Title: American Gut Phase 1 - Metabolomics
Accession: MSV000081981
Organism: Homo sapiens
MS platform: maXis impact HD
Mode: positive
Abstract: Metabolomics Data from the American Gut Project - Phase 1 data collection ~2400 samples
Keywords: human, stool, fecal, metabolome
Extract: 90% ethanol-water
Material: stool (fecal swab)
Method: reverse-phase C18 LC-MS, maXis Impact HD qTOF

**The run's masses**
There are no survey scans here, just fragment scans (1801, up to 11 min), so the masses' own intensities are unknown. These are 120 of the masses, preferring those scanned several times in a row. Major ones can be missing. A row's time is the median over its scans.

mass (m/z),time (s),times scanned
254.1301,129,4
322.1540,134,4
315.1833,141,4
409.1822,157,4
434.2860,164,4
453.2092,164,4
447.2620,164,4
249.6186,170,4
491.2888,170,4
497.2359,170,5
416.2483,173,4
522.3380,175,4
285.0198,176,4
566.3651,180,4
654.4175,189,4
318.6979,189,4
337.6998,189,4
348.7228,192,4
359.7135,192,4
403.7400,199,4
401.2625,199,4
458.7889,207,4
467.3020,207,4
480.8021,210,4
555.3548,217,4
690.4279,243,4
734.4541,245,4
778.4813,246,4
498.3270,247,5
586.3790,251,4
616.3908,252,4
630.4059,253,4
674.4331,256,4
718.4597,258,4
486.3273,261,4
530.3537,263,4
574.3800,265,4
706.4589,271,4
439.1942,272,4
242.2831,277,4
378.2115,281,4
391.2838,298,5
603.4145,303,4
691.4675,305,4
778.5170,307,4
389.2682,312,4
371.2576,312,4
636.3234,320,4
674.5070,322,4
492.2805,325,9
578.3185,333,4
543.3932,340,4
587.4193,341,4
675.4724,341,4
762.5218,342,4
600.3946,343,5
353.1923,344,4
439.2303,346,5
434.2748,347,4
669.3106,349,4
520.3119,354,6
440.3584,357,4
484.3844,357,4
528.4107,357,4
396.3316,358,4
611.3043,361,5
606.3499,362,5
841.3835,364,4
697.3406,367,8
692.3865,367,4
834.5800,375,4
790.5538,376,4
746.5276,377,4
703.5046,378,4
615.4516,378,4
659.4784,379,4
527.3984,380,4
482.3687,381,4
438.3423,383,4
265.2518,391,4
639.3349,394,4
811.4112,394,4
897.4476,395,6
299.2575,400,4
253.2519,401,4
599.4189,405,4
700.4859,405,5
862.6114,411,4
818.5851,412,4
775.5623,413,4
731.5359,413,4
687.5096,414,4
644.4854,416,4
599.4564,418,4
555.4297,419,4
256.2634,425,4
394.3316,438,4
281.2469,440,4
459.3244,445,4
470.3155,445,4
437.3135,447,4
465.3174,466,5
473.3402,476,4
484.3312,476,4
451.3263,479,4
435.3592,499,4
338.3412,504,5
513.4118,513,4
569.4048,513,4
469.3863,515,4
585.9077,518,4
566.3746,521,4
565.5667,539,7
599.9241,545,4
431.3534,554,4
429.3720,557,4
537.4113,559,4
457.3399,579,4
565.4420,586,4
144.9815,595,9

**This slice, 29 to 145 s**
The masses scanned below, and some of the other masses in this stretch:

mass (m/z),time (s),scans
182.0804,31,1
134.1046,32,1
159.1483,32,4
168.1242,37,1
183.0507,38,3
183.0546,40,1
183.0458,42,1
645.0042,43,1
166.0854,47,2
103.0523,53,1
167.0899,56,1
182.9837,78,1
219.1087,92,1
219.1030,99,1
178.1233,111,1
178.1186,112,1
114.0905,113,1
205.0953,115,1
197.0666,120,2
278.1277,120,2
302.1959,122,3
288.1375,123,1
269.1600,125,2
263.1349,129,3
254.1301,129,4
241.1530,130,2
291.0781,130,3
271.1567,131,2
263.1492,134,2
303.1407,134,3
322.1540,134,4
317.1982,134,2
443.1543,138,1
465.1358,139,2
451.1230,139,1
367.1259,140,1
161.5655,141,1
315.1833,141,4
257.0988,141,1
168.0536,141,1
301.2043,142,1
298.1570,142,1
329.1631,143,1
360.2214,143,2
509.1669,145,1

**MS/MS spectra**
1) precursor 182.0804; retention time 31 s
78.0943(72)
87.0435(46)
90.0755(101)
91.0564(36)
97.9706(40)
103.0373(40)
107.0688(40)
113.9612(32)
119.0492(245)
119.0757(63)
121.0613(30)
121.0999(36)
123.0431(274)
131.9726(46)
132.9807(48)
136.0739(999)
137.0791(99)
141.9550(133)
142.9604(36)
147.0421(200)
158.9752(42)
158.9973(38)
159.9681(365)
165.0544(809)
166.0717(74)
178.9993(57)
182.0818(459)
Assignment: Composition C9H12NO3+; not identified further. This scan alone may not settle the call.

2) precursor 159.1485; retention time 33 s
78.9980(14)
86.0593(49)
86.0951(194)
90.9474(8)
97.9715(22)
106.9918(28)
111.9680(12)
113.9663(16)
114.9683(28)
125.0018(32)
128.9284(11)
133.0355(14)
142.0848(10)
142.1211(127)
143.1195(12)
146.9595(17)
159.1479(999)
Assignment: Composition C8H19N2O+; not identified further. This scan alone may not settle the call.

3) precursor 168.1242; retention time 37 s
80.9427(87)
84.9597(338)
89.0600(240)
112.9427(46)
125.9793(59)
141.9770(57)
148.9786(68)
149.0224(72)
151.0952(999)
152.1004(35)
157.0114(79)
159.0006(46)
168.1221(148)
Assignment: [M+NH4]+ of C6H14O4, probably Triethylene glycol, OCCOCCOCCO. This scan alone may not settle the call.
Chance of each structure for C6H14O4 [M+NH4]+: Triethylene glycol, OCCOCCOCCO (0.76); not listed (0.24)
Peak formulas, by exact mass: 89.0600 C4H9O2+ (*CCOCCO); 151.0952 C6H15O4+; 168.1221 C6H18NO4+ (precursor)

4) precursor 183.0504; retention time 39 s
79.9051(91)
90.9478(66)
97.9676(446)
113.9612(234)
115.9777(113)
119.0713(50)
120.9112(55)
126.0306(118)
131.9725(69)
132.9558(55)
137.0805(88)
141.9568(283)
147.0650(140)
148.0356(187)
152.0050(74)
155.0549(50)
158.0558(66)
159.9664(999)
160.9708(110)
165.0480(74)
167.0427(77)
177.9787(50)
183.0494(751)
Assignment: Reads as inorganic or metal-containing ion.

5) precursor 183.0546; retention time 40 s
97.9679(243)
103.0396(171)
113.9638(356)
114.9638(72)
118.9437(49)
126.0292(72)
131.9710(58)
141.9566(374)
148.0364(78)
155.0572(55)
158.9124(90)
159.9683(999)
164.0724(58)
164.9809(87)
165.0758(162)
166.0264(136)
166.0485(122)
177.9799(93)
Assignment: Reads as inorganic or metal-containing ion.

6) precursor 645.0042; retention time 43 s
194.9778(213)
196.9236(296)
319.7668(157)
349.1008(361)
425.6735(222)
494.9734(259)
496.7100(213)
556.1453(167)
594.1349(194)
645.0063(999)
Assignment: Reads as inorganic or metal-containing ion.

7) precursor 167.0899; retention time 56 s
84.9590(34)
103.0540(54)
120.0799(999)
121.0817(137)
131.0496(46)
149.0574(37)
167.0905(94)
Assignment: [M+H]+ of C9H11NO2, probably Phenylalanine, NC(Cc1ccccc1)C(=O)O. The selected precursor is its M+1 isotope peak.

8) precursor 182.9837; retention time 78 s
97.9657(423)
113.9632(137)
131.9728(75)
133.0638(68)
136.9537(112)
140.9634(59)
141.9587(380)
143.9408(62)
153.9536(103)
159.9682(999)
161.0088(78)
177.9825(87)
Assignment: Reads as inorganic or metal-containing ion.

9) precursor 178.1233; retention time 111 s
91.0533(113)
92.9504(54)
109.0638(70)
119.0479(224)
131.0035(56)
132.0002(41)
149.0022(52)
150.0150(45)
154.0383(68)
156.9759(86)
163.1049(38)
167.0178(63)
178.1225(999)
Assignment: Composition C11H16NO+; not identified further. This scan alone may not settle the call.

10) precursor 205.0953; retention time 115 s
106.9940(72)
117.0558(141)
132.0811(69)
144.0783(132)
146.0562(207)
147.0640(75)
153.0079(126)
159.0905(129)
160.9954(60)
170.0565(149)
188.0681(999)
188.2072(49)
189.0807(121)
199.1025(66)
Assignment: Neutral losses: NH3 to 188.0681, CH2O2 to 159.0905. Ranked ion formulas (unconfirmed): C9H12F3N2+, score 0.25. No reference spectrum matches.

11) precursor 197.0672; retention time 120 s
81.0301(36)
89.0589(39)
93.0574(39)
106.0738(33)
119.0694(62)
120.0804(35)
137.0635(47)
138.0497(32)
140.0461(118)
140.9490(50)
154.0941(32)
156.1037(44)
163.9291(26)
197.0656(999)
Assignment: Composition C7H9N4O3+; not identified further. This scan alone may not settle the call.

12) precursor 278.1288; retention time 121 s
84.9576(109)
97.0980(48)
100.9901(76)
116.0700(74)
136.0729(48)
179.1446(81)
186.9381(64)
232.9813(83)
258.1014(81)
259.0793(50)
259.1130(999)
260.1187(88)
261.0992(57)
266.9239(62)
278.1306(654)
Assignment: Ranked ion formulas (unconfirmed): C15H21NO2P+, score 0.47. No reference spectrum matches.

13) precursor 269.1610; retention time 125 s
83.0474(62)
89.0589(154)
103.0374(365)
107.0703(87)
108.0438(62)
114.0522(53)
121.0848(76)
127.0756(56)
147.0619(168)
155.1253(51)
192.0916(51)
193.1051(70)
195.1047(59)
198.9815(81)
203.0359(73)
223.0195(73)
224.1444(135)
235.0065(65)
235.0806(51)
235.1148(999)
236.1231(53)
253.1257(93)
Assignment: Small ions: 121.0848 C5H13O3+, 107.0703 C4H11O3+, 89.0589 C4H9O2+. No confident formula. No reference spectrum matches.

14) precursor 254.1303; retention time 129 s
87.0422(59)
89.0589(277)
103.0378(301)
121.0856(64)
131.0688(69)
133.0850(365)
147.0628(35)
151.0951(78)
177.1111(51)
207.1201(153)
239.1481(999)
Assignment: No confident formula. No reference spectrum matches.

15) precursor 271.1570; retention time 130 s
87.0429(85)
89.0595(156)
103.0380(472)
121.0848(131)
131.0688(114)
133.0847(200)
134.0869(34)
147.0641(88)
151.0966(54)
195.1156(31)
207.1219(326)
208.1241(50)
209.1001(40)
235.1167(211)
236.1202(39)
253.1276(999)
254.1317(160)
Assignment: Small ions: 121.0848 C5H13O3+. No confident formula. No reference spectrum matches.

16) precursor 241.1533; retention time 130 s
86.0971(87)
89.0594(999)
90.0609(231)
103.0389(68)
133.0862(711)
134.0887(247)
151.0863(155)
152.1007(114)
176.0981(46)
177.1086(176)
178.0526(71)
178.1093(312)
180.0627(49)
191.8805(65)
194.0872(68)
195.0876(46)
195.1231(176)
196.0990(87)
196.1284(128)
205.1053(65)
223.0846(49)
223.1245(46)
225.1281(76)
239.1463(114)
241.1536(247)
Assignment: Tentative composition C12H21N2O3+. This scan alone may not settle the call.
Peak formulas, by exact mass: 86.0971 C5H12N+; 103.0389 C4H7O3+; 151.0863 C8H11N2O+; 178.1093 C10H14N2O+•; 241.1536 C12H21N2O3+ (precursor)

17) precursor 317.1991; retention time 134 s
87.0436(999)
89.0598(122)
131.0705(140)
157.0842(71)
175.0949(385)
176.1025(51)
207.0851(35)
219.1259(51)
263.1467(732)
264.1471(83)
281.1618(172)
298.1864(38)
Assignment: Small ions: 89.0598 C4H9O2+, 87.0436 C4H7O2+. No confident formula. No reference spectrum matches.

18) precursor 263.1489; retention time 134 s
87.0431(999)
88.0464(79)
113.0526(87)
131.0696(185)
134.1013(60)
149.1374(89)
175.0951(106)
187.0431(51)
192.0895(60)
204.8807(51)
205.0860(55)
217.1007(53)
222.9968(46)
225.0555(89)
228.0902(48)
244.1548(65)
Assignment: Tentative composition C12H23O6+.
Peak formulas, by exact mass: 87.0431 C4H7O2+; 131.0696 C6H11O3+; 175.0951 C8H15O4+

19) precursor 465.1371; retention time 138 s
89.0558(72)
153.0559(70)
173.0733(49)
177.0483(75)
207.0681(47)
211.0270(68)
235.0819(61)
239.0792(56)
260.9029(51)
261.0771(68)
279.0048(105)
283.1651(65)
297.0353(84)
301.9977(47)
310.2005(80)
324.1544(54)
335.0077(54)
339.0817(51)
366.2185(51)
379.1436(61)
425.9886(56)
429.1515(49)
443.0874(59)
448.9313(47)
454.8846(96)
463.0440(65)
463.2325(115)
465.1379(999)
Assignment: Tentative composition C20H26NaO11+. This scan alone may not settle the call.

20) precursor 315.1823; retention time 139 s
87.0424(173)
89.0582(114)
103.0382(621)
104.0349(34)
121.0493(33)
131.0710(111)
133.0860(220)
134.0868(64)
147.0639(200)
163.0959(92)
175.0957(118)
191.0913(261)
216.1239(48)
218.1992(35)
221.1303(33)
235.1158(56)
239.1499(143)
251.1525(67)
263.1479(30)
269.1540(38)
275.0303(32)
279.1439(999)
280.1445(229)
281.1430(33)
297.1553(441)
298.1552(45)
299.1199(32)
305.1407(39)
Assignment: Small ions: 133.0860 C6H13O3+, 131.0710 C6H11O3+, 103.0382 C4H7O3+. No confident formula. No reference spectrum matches.

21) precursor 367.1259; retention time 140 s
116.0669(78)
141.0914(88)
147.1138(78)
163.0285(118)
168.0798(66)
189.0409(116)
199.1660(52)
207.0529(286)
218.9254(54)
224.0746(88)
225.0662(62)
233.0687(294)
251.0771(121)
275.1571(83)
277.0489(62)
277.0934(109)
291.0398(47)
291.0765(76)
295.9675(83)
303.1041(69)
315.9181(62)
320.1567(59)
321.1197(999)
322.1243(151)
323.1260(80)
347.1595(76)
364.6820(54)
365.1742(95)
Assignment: Likely formula C18H17F3N2O3 ([M+H]+, ion C18H18F3N2O3+). This scan alone may not settle the call.
Chance of each structure for C18H17F3N2O3 [M+H]+: Ridogrel, O=C(O)CCCCON=C(c1cccnc1)c1cccc(C(F)(F)F)c1 (0.25); not listed (0.75)
Peak formulas, by exact mass: 141.0914 C8H13O2+; 168.0798 C12H10N+; 189.0409 C10H7NO3+•; 251.0771 C13H10F3N2+; 277.0934 C15H12F3N2+; 321.1197 C17H16F3N2O+

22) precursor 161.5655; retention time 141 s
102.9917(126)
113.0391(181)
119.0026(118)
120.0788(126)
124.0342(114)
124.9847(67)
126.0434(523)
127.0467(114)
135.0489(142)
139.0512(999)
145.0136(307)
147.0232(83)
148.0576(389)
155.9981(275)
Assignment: No confident formula. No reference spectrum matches.

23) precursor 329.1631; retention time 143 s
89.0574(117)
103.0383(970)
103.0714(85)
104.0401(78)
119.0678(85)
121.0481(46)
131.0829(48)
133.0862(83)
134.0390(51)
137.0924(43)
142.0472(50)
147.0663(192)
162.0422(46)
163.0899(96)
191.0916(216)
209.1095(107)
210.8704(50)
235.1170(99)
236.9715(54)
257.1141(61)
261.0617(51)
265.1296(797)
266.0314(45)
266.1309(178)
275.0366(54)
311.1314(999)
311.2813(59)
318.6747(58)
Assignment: Small ions: 133.0862 C6H13O3+, 103.0383 C4H7O3+. No confident formula. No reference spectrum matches.

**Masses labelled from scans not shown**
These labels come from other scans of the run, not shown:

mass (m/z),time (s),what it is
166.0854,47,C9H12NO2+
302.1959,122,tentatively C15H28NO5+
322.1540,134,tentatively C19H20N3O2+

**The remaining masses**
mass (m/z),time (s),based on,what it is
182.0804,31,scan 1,probably C9H12NO3+
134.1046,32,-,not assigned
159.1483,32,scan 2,probably C8H19N2O+
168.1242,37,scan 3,"likely Triethylene glycol, C6H14O4 [M+NH4]+, usually a lab contaminant"
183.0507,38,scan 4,probably an inorganic or metal-containing ion
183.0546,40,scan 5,probably an inorganic or metal-containing ion
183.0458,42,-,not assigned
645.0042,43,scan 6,probably an inorganic or metal-containing ion
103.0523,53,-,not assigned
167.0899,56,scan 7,perhaps an isotope peak of C9H12NO2+
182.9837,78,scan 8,probably an inorganic or metal-containing ion
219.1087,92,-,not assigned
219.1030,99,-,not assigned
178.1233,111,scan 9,probably C11H16NO+
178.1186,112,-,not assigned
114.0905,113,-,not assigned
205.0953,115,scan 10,not assigned
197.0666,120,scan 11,probably C7H9N4O3+
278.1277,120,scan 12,not assigned
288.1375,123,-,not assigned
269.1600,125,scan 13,not assigned
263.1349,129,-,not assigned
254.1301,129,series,"likely a PEG-type polymer or detergent, in a series with steps of C2H4O"
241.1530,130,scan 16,tentatively C12H21N2O3+
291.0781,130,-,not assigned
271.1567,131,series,"likely a PEG-type polymer or detergent, in a series with steps of C2H4O"
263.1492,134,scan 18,tentatively C12H23O6+
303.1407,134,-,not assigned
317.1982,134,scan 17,not assigned
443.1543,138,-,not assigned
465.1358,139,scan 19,tentatively C20H26NaO11+
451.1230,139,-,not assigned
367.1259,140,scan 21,probably C18H17F3N2O3 [M+H]+
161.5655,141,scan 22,not assigned
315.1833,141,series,"likely a PEG-type polymer or detergent, in a series with steps of C2H4O"
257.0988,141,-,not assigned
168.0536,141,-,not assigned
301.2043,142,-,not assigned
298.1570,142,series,"likely a PEG-type polymer or detergent, in a series with steps of C2H4O"
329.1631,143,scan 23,not assigned
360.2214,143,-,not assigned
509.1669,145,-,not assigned